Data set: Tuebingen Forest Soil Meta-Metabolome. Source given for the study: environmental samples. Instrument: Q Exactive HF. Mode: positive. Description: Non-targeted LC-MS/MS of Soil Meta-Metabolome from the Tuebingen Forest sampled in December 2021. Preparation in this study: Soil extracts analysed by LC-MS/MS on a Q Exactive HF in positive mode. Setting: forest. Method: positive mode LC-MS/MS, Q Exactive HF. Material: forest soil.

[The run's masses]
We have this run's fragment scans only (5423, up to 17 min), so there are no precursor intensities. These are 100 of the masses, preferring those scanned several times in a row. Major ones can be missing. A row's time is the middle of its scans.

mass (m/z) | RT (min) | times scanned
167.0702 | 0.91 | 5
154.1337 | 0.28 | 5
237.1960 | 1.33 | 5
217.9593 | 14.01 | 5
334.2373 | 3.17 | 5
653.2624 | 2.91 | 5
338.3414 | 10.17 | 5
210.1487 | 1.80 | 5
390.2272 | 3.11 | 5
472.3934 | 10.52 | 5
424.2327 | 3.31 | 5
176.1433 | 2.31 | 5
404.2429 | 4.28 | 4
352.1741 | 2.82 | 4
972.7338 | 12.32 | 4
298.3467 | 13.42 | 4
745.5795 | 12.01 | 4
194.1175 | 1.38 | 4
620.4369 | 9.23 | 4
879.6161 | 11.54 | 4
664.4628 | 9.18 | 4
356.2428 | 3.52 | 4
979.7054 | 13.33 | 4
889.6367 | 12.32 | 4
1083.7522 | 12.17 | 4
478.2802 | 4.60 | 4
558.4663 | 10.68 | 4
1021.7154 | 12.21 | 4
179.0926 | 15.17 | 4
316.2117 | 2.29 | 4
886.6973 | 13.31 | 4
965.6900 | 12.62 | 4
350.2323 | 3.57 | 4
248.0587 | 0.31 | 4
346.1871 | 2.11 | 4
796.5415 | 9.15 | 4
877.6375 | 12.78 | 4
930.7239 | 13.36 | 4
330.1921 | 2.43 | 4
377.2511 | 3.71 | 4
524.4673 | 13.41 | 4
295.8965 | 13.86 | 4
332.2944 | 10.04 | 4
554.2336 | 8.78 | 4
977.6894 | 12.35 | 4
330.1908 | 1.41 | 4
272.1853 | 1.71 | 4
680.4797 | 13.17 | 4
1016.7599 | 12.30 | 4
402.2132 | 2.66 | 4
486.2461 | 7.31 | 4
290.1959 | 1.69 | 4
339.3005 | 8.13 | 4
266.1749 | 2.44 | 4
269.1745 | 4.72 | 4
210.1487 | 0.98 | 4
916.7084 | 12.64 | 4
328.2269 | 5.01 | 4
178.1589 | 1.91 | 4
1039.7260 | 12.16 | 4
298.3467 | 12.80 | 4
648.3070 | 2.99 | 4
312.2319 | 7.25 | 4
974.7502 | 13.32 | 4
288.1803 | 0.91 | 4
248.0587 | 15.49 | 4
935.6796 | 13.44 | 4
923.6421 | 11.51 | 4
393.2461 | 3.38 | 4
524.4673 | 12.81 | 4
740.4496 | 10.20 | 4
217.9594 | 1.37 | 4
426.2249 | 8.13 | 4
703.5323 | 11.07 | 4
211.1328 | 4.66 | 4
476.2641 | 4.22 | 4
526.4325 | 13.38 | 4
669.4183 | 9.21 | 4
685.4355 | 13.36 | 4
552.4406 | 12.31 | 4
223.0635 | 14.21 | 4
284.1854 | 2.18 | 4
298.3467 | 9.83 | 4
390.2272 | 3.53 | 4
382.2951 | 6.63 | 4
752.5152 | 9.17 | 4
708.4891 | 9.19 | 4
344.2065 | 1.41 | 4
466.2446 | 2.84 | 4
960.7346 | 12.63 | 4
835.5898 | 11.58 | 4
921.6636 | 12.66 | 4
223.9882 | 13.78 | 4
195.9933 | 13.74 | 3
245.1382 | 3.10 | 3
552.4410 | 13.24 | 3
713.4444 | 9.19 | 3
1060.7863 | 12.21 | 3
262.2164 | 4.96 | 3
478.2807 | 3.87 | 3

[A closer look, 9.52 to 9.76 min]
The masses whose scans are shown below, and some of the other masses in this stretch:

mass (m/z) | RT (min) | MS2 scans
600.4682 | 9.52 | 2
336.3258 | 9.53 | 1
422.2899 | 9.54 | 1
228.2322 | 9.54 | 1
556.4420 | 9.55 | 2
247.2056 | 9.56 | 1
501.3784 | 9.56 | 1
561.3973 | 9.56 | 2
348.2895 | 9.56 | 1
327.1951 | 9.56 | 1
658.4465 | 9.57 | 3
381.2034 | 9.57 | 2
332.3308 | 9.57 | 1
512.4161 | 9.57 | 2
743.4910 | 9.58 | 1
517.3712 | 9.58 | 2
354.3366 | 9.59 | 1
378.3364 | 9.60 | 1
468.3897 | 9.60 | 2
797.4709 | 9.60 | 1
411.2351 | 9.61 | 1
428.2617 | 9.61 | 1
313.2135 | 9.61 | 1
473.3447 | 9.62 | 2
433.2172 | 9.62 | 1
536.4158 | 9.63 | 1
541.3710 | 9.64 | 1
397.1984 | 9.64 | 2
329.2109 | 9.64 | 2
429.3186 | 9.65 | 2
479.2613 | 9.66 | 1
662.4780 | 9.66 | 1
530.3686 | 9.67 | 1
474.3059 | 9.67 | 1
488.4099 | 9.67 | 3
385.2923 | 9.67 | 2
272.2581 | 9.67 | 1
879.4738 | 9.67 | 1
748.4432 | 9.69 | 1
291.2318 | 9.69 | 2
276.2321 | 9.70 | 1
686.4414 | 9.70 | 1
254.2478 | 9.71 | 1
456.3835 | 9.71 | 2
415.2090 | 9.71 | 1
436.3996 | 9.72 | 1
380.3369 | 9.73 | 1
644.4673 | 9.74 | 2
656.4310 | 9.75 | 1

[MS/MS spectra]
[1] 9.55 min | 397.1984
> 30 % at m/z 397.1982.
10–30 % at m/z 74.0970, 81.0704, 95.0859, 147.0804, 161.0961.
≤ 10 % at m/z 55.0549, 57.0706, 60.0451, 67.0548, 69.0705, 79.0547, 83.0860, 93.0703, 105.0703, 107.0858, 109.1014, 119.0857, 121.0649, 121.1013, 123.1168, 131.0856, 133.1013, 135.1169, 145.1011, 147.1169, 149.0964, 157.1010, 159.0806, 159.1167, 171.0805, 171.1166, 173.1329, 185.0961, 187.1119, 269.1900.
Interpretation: Likely formula C22H30O5 ([M+Na]+, ion C22H30NaO5+).
Peak assignments: 397.1982 = C22H30NaO5+ (precursor); 269.1900 = C19H25O+; 187.1119 = C13H15O+; 185.0961 = C13H13O+; 171.0805 = C12H11O+; 161.0961 = C11H13O+; 159.0806 = C11H11O+; 149.0964 = C10H13O+; 147.0804 = C10H11O+; 121.0649 = C8H9O+; 119.0857 = C9H11+; 109.1014 = C8H13+; 107.0858 = C8H11+; 105.0703 = C8H9+; 95.0859 = C7H11+; 93.0703 = C7H9+; 83.0860 = C6H11+; 81.0704 = C6H9+; 79.0547 = C6H7+; 69.0705 = C5H9+; 67.0548 = C5H7+; 57.0706 = C4H9+; 55.0549 = C4H7+

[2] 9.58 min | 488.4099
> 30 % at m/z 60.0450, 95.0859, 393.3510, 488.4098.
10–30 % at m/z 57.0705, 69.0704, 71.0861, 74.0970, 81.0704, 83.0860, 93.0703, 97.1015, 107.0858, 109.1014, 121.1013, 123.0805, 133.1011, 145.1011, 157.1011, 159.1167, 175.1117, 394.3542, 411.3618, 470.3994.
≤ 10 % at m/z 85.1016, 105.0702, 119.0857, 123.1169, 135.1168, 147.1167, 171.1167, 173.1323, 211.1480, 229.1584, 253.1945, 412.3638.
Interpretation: Ion formula C31H54NO3+; adduct and structure open.
Peak assignments: 488.4098 = C31H54NO3+ (precursor); 470.3994 = C31H52NO2+ loss of H2O; 411.3618 = C29H47O+ loss of C2H7NO2; 393.3510 = C29H45+; 253.1945 = C19H25+; 229.1584 = C16H21O+; 211.1480 = C16H19+; 175.1117 = C12H15O+; 123.0805 = C8H11O+; 119.0857 = C9H11+; 109.1014 = C8H13+; 107.0858 = C8H11+; 105.0702 = C8H9+; 97.1015 = C7H13+; 95.0859 = C7H11+; 93.0703 = C7H9+; 85.1016 = C6H13+; 83.0860 = C6H11+; 81.0704 = C6H9+; 71.0861 = C5H11+; 69.0704 = C5H9+; 57.0705 = C4H9+

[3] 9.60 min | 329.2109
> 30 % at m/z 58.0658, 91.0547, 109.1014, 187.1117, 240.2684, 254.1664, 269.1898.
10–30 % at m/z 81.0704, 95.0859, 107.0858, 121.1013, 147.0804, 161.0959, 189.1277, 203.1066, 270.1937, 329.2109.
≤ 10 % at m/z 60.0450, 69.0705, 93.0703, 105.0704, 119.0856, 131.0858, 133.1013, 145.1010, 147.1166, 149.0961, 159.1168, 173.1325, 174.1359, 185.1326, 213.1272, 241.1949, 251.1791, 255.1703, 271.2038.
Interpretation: Ion formula C21H29O3+; adduct and structure open.
Peak assignments: 329.2109 = C21H29O3+ (precursor); 269.1898 = C19H25O+ loss of C2H4O2; 254.1664 = C18H22O+•; 251.1791 = C19H23+ loss of C2H6O3; 241.1949 = C18H25+ loss of C3H4O3; 213.1272 = C15H17O+; 203.1066 = C13H15O2+; 189.1277 = C13H17O+; 187.1117 = C13H15O+; 185.1326 = C14H17+; 161.0959 = C11H13O+; 149.0961 = C10H13O+; 147.0804 = C10H11O+; 119.0856 = C9H11+; 109.1014 = C8H13+; 107.0858 = C8H11+; 105.0704 = C8H9+; 95.0859 = C7H11+; 93.0703 = C7H9+; 91.0547 = C7H7+; 81.0704 = C6H9+; 69.0705 = C5H9+

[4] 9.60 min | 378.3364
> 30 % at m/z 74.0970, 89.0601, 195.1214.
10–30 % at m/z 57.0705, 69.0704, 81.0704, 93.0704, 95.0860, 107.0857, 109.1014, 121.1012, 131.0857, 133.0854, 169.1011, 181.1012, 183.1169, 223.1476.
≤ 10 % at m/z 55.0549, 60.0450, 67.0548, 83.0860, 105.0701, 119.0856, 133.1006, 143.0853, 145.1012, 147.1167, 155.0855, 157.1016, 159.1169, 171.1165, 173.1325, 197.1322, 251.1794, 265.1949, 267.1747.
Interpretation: Ion formula C24H44NO2+; adduct and structure open.
Peak assignments: 197.1322 = C15H17+; 183.1169 = C14H15+; 169.1011 = C13H13+; 155.0855 = C12H11+; 143.0853 = C11H11+; 119.0856 = C9H11+; 109.1014 = C8H13+; 107.0857 = C8H11+; 105.0701 = C8H9+; 95.0860 = C7H11+; 93.0704 = C7H9+; 83.0860 = C6H11+; 81.0704 = C6H9+; 69.0704 = C5H9+; 67.0548 = C5H7+; 57.0705 = C4H9+; 55.0549 = C4H7+

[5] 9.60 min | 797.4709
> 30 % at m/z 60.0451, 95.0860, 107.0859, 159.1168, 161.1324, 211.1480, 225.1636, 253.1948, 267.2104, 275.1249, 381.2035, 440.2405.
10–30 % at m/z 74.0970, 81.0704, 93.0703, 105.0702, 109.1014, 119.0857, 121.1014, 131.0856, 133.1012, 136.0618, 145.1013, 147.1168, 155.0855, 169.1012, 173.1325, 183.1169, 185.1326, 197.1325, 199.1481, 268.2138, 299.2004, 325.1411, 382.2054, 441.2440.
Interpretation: Low-mass fragments fit 169.1012 C13H13+, 161.1324 C12H17+, 155.0855 C12H11+, 119.0857 C9H11+, 109.1014 C8H13+, 107.0859 C8H11+, 105.0702 C8H9+, 95.0860 C7H11+, 93.0703 C7H9+, 81.0704 C6H9+. No confident formula. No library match.

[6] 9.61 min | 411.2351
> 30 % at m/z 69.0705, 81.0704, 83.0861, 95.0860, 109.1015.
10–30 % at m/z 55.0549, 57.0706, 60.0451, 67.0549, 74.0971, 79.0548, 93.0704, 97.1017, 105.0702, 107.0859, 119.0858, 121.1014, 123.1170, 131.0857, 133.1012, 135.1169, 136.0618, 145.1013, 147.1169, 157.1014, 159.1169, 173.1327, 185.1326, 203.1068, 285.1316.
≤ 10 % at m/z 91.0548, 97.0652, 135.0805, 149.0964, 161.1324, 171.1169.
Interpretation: Ion formula probably C20H36NaO7+. The call may need more than this one scan.
Peak assignments: 285.1316 = C12H22NaO6+; 203.1068 = C13H15O2+; 185.1326 = C14H17+; 161.1324 = C12H17+; 149.0964 = C10H13O+; 135.0805 = C9H11O+; 119.0858 = C9H11+; 109.1015 = C8H13+; 107.0859 = C8H11+; 105.0702 = C8H9+; 97.1017 = C7H13+; 97.0652 = C6H9O+; 95.0860 = C7H11+; 93.0704 = C7H9+; 91.0548 = C7H7+; 83.0861 = C6H11+; 81.0704 = C6H9+; 79.0548 = C6H7+; 69.0705 = C5H9+; 67.0549 = C5H7+; 57.0706 = C4H9+; 55.0549 = C4H7+

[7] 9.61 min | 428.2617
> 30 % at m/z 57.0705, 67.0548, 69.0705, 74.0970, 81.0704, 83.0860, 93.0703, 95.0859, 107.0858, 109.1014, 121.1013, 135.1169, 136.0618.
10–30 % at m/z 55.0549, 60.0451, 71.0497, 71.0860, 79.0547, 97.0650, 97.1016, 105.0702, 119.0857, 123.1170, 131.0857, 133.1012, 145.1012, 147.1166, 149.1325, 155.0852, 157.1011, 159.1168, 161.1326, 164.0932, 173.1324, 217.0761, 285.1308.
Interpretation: Low-mass fragments fit 164.0932 C7H10N5+, 161.1326 C12H17+, 149.1325 C11H17+, 119.0857 C9H11+, 109.1014 C8H13+, 107.0858 C8H11+, 105.0702 C8H9+, 97.1016 C7H13+, 97.0650 C6H9O+, 95.0859 C7H11+, 93.0703 C7H9+, 83.0860 C6H11+, 81.0704 C6H9+, 79.0547 C6H7+, 74.0970 C4H12N+, 71.0860 C5H11+. No confident formula. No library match.

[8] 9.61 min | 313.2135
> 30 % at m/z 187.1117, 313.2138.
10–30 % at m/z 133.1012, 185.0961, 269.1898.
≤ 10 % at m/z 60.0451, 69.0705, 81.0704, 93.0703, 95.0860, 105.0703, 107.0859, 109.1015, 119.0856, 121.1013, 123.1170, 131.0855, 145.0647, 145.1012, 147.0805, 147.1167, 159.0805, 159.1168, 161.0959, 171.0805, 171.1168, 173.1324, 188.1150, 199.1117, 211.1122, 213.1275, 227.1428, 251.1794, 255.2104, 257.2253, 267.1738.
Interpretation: Ion formula C19H30NaO2+; adduct and structure open. Another ion of the same compound would help confirm this.
Peak assignments: 313.2138 = C19H30NaO2+ (precursor); 255.2104 = C19H27+; 187.1117 = C13H15O+; 161.0959 = C11H13O+; 159.0805 = C11H11O+; 147.0805 = C10H11O+; 145.0647 = C10H9O+; 119.0856 = C9H11+; 109.1015 = C8H13+; 107.0859 = C8H11+; 105.0703 = C8H9+; 95.0860 = C7H11+; 93.0703 = C7H9+; 81.0704 = C6H9+; 69.0705 = C5H9+

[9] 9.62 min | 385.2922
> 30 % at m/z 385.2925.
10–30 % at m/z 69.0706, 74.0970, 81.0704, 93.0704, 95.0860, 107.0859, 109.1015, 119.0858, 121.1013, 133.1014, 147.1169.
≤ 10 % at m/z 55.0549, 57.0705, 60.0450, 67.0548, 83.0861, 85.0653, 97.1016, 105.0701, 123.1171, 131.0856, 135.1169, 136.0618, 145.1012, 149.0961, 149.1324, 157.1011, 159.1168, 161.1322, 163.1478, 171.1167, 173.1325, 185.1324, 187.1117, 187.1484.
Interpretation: Tentatively 3,6,9,12-Tetraoxatetracosan-1-ol, CCCCCCCCCCCCOCCOCCOCCOCCO or a related isomer (C20H42O5, [M+Na]+). Another ion of the same compound would help confirm this.
Peak assignments: 385.2925 = C20H42NaO5+ (precursor); 187.1484 = C14H19+; 163.1478 = C12H19+; 161.1322 = C12H17+; 149.1324 = C11H17+; 149.0961 = C10H13O+; 119.0858 = C9H11+; 109.1015 = C8H13+; 107.0859 = C8H11+; 105.0701 = C8H9+; 97.1016 = C7H13+; 95.0860 = C7H11+; 93.0704 = C7H9+; 85.0653 = C5H9O+; 83.0861 = C6H11+; 81.0704 = C6H9+; 69.0706 = C5H9+; 67.0548 = C5H7+; 57.0705 = C4H9+; 55.0549 = C4H7+

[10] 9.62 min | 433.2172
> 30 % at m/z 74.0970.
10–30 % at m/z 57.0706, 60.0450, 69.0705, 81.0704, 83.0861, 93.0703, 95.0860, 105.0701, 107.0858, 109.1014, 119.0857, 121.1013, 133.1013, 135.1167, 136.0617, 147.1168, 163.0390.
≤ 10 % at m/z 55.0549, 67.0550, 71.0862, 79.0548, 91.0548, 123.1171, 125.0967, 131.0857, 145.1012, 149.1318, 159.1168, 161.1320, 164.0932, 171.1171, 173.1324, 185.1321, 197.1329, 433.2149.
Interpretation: Low-mass fragments fit 164.0932 C7H10N5+, 125.0967 C8H13O+, 119.0857 C9H11+, 109.1014 C8H13+, 107.0858 C8H11+, 105.0701 C8H9+, 95.0860 C7H11+, 93.0703 C7H9+, 91.0548 C7H7+, 83.0861 C6H11+, 81.0704 C6H9+, 74.0970 C4H12N+. Tentative formulas, best first: C19H33N2O9+ 0.16. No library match.

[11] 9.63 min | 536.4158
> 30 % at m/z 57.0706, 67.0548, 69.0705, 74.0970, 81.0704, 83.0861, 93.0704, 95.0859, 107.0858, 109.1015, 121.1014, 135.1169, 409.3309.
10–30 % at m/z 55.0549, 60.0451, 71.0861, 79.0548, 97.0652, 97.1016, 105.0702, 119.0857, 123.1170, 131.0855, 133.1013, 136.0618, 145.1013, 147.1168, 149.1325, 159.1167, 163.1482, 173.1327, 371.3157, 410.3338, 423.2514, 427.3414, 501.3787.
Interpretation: Ion formula C28H58NO8+; adduct and structure open. Likely class: Glycerolipids.
Peak assignments: 501.3787 = C28H53O7+ loss of H2O + NH3; 427.3414 = C25H47O5+; 409.3309 = C25H45O4+; 371.3157 = C22H43O4+; 163.1482 = C12H19+; 149.1325 = C11H17+; 119.0857 = C9H11+; 109.1015 = C8H13+; 107.0858 = C8H11+; 105.0702 = C8H9+; 97.1016 = C7H13+; 97.0652 = C6H9O+; 95.0859 = C7H11+; 93.0704 = C7H9+; 83.0861 = C6H11+; 81.0704 = C6H9+; 79.0548 = C6H7+; 71.0861 = C5H11+; 69.0705 = C5H9+; 67.0548 = C5H7+; 57.0706 = C4H9+; 55.0549 = C4H7+

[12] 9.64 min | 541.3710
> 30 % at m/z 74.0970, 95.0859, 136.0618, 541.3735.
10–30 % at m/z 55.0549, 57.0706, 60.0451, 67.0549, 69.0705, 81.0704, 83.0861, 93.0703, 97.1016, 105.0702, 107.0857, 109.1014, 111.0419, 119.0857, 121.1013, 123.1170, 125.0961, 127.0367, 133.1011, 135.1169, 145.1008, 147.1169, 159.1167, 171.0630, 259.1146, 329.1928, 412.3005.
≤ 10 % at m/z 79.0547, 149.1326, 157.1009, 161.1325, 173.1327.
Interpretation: Likely formula C28H54O8 ([M+Na]+, ion C28H54NaO8+). Another ion of the same compound would help confirm this.
Peak assignments: 541.3735 = C28H54NaO8+ (precursor); 259.1146 = C10H20NaO6+; 171.0630 = C6H12NaO4+; 161.1325 = C12H17+; 149.1326 = C11H17+; 127.0367 = C4H8NaO3+; 125.0961 = C8H13O+; 119.0857 = C9H11+; 111.0419 = C4H8NaO2+; 109.1014 = C8H13+; 107.0857 = C8H11+; 105.0702 = C8H9+; 97.1016 = C7H13+; 95.0859 = C7H11+; 93.0703 = C7H9+; 83.0861 = C6H11+; 81.0704 = C6H9+; 79.0547 = C6H7+; 69.0705 = C5H9+; 67.0549 = C5H7+; 57.0706 = C4H9+; 55.0549 = C4H7+

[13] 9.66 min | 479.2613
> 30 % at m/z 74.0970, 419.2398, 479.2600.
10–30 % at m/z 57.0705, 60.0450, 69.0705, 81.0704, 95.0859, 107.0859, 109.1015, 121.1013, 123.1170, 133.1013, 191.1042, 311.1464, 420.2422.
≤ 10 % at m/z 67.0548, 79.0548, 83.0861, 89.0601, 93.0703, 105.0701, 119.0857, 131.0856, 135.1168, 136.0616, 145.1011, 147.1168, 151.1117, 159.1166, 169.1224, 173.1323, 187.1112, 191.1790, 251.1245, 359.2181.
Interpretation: Low-mass fragments fit 169.1224 C10H17O2+, 151.1117 C10H15O+, 119.0857 C9H11+, 109.1015 C8H13+, 107.0859 C8H11+, 105.0701 C8H9+, 95.0859 C7H11+, 93.0703 C7H9+, 89.0601 C4H9O2+, 83.0861 C6H11+, 81.0704 C6H9+, 74.0970 C4H12N+. No confident formula. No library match.

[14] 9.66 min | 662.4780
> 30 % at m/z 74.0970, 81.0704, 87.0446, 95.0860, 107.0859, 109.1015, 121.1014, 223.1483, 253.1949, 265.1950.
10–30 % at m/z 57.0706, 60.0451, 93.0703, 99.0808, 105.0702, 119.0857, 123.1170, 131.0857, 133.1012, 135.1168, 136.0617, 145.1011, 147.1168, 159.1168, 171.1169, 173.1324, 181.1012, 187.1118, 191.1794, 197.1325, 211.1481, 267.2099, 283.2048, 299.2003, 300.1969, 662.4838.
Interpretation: Ion formula probably C42H64NO5+. Another ion of the same compound would help confirm this.
Peak assignments: 662.4838 = C42H64NO5+ (precursor); 300.1969 = C19H26NO2+; 299.2003 = C20H27O2+; 265.1950 = C20H25+; 253.1949 = C19H25+; 223.1483 = C17H19+; 211.1481 = C16H19+; 197.1325 = C15H17+; 191.1794 = C14H23+; 187.1118 = C13H15O+; 181.1012 = C14H13+; 119.0857 = C9H11+; 109.1015 = C8H13+; 107.0859 = C8H11+; 105.0702 = C8H9+; 99.0808 = C6H11O+; 95.0860 = C7H11+; 93.0703 = C7H9+; 87.0446 = C4H7O2+; 81.0704 = C6H9+; 74.0970 = C4H12N+; 60.0451 = C2H6NO+; 57.0706 = C4H9+

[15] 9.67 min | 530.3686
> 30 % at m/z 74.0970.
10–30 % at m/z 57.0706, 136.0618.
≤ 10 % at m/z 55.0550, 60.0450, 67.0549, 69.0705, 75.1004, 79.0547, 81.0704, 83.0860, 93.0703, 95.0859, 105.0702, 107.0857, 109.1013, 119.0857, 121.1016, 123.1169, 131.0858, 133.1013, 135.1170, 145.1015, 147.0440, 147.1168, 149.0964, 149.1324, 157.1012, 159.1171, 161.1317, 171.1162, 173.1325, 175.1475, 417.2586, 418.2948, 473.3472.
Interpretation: Low-mass fragments fit 109.1013 C8H13+, 107.0857 C8H11+, 95.0859 C7H11+, 93.0703 C7H9+, 81.0704 C6H9+. No confident formula. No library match.

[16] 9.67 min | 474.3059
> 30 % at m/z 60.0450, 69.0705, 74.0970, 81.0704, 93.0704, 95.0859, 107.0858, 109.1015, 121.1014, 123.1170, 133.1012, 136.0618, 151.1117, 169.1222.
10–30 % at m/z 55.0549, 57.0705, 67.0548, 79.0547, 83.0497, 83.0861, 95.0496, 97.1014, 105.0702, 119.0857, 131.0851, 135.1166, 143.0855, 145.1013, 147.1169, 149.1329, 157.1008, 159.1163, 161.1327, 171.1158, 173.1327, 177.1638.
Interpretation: Low-mass fragments fit 169.1222 C10H17O2+, 161.1327 C12H17+, 151.1117 C10H15O+, 149.1329 C11H17+, 143.0855 C11H11+, 119.0857 C9H11+, 109.1015 C8H13+, 107.0858 C8H11+, 105.0702 C8H9+, 97.1014 C7H13+, 95.0859 C7H11+, 95.0496 C6H7O+, 93.0704 C7H9+, 83.0861 C6H11+, 83.0497 C5H7O+, 81.0704 C6H9+, 79.0547 C6H7+. No confident formula. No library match.

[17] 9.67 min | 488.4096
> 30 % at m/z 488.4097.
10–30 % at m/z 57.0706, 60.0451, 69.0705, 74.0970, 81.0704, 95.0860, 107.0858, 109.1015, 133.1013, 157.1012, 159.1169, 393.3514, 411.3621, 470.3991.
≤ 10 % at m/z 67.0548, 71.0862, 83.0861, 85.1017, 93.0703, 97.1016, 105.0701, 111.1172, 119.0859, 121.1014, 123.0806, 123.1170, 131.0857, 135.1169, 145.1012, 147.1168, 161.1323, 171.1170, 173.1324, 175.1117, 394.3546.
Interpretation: Ion formula C31H54NO3+; adduct and structure open.
Peak assignments: 488.4097 = C31H54NO3+ (precursor); 470.3991 = C31H52NO2+ loss of H2O; 411.3621 = C29H47O+ loss of C2H7NO2; 393.3514 = C29H45+; 175.1117 = C12H15O+; 161.1323 = C12H17+; 123.0806 = C8H11O+; 119.0859 = C9H11+; 111.1172 = C8H15+; 109.1015 = C8H13+; 107.0858 = C8H11+; 105.0701 = C8H9+; 97.1016 = C7H13+; 95.0860 = C7H11+; 93.0703 = C7H9+; 85.1017 = C6H13+; 83.0861 = C6H11+; 81.0704 = C6H9+; 71.0862 = C5H11+; 69.0705 = C5H9+; 67.0548 = C5H7+; 57.0706 = C4H9+

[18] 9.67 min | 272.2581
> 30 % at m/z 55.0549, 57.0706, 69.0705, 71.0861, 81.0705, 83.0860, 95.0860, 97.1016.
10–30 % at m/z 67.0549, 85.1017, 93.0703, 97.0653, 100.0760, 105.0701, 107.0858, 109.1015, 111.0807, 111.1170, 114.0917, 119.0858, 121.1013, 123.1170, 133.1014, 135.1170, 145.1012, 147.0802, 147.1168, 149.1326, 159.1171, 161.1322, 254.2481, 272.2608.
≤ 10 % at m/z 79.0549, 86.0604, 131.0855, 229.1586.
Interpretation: Likely formula C16H30O2 ([M+NH4]+, ion C16H34NO2+).
Peak assignments: 272.2608 = C16H34NO2+ (precursor); 254.2481 = C16H32NO+ loss of H2O; 149.1326 = C11H17+; 119.0858 = C9H11+; 111.1170 = C8H15+; 111.0807 = C7H11O+; 109.1015 = C8H13+; 107.0858 = C8H11+; 105.0701 = C8H9+; 97.1016 = C7H13+; 97.0653 = C6H9O+; 95.0860 = C7H11+; 93.0703 = C7H9+; 85.1017 = C6H13+; 83.0860 = C6H11+; 81.0705 = C6H9+; 79.0549 = C6H7+; 71.0861 = C5H11+; 69.0705 = C5H9+; 67.0549 = C5H7+; 57.0706 = C4H9+; 55.0549 = C4H7+

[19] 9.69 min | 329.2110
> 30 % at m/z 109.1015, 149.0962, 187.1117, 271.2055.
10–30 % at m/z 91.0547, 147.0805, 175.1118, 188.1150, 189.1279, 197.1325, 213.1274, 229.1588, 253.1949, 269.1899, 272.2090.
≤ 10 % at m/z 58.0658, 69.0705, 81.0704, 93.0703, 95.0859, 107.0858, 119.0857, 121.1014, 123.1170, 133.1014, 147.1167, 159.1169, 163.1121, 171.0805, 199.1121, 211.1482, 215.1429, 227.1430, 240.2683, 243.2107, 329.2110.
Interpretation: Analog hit: 7-hydroxy-1,4a-dimethyl-9-oxo-7-propan-2-yl-2,3,4,4b,5,6,10,10a-octahydrophenanthrene-1-carboxylic acid | CC(C)C1(O)C=C2C(=O)CC3C(C)(C(=O)O)CCCC3(C)C2CC1 | [M+H-H2O]+ | delta +12.0000 | +C. That gives C21H29O3+. The formula is firmer than the structure.
Peak assignments: 329.2110 = C21H29O3+ (precursor); 271.2055 = C19H27O+ loss of C2H2O2; 253.1949 = C19H25+ loss of C2H4O3; 243.2107 = C18H27+ loss of C3H2O3; 229.1588 = C16H21O+; 227.1430 = C16H19O+; 215.1429 = C15H19O+; 213.1274 = C15H17O+; 211.1482 = C16H19+; 197.1325 = C15H17+; 189.1279 = C13H17O+; 187.1117 = C13H15O+; 175.1118 = C12H15O+; 163.1121 = C11H15O+; 149.0962 = C10H13O+; 147.0805 = C10H11O+; 119.0857 = C9H11+; 109.1015 = C8H13+; 107.0858 = C8H11+; 95.0859 = C7H11+; 93.0703 = C7H9+; 81.0704 = C6H9+

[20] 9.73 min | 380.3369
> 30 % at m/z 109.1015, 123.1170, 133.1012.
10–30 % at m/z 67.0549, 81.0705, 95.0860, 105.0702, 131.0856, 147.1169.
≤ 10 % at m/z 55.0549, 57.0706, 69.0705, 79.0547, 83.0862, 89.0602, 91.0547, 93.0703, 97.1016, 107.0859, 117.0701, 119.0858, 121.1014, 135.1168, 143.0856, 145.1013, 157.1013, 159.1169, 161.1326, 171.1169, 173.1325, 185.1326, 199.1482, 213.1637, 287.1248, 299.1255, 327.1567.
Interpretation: Elutes with scan 9, and the two masses fit one molecule, C20H42O5, as [M+Na]+ there and [M+NH4]+ here. Tentatively 3,6,9,12-Tetraoxatetracosan-1-ol, CCCCCCCCCCCCOCCOCCOCCOCCO or a related isomer (C20H42O5, [M+NH4]+). Likely class: Organooxygen compounds. This scan alone may not settle the call.
Peak assignments: 161.1326 = C12H17+; 119.0858 = C9H11+; 117.0701 = C9H9+; 109.1015 = C8H13+; 107.0859 = C8H11+; 105.0702 = C8H9+; 95.0860 = C7H11+; 93.0703 = C7H9+; 91.0547 = C7H7+; 81.0705 = C6H9+; 69.0705 = C5H9+; 67.0549 = C5H7+; 57.0706 = C4H9+

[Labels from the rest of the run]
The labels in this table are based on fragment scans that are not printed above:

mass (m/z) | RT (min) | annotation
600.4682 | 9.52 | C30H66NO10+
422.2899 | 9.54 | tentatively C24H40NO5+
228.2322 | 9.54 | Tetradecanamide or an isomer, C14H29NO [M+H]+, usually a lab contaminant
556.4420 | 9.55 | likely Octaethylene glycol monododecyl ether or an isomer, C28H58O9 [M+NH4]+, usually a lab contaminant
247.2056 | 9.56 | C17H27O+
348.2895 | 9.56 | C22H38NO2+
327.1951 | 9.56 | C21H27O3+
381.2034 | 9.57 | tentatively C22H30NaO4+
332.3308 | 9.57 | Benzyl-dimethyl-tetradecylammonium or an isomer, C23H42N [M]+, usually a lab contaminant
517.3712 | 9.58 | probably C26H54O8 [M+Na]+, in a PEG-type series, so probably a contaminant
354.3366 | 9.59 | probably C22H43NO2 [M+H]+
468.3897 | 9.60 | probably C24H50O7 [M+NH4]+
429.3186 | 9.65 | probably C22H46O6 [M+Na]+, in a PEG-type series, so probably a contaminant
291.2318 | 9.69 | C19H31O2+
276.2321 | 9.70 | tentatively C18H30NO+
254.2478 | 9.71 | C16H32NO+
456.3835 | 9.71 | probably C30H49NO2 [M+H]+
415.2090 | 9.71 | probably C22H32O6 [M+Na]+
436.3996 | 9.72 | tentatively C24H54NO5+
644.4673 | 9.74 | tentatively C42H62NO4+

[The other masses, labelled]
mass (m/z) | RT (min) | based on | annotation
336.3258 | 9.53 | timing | probably [M+H-H2O]+ of the molecule that gives 354.3366 (C22H43NO2)
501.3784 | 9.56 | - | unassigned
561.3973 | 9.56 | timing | probably [M+Na]+ of the molecule that gives 556.4420 (likely Octaethylene glycol monododecyl ether or an isomer), usually a lab contaminant
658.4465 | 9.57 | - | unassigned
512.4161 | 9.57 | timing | probably [M+NH4]+ of the molecule that gives 517.3712 (C26H54O8), in a PEG-type series, so probably a contaminant
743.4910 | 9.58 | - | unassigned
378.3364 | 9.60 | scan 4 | C24H44NO2+
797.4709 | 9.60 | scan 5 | unassigned
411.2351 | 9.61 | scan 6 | tentatively C20H36NaO7+
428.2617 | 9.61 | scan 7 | unassigned
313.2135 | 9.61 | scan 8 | probably C19H30NaO2+
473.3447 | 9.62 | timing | probably [M+Na]+ of the molecule that gives 468.3897 (C24H50O7)
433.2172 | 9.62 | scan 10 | unassigned
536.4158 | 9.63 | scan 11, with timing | probably [M+NH4]+ of the molecule that gives 541.3710 (C28H54O8)
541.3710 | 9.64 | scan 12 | probably C28H54O8 [M+Na]+
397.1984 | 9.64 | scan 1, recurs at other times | probably C22H30O5 [M+Na]+ (perhaps background, or a peak's tail)
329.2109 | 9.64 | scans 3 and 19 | C21H29O3+
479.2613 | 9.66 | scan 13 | unassigned
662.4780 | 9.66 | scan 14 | tentatively C42H64NO5+
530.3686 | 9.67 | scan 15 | unassigned
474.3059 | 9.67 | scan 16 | unassigned
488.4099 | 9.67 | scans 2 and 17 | C31H54NO3+
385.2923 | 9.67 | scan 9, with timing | probably [M+Na]+ of the molecule that gives 380.3369 (tentatively 3,6,9,12-Tetraoxatetracosan-1-ol or an isomer), usually a lab contaminant
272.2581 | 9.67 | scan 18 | probably C16H30O2 [M+NH4]+
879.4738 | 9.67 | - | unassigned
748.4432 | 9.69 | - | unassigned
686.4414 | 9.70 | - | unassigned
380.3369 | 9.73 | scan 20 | tentatively 3,6,9,12-Tetraoxatetracosan-1-ol or an isomer, C20H42O5 [M+NH4]+, usually a lab contaminant
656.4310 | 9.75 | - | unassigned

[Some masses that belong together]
- At 9.55 min, 2 masses probably come from one molecule, likely Octaethylene glycol monododecyl ether or an isomer (C28H58O9), usually a lab contaminant: 556.4420 [M+NH4]+ and 561.3973 [M+Na]+.
- At 9.58 min, 2 masses probably come from one molecule, C26H54O8, in a PEG-type series, so probably a contaminant: 517.3712 [M+Na]+ and 512.4161 [M+NH4]+.
- At 9.59 min, 2 masses probably come from one molecule, C22H43NO2: 354.3366 [M+H]+ and 336.3258 [M+H-H2O]+.
- At 9.60 min, 2 masses probably come from one molecule, C24H50O7: 468.3897 [M+NH4]+ and 473.3447 [M+Na]+.
- At 9.64 min, 2 masses probably come from one molecule, C28H54O8: 541.3710 [M+Na]+ and 536.4158 [M+NH4]+.
- At 9.73 min, 2 masses probably come from one molecule, tentatively 3,6,9,12-Tetraoxatetracosan-1-ol or an isomer (C20H42O5), usually a lab contaminant: 380.3369 [M+NH4]+ and 385.2923 [M+Na]+.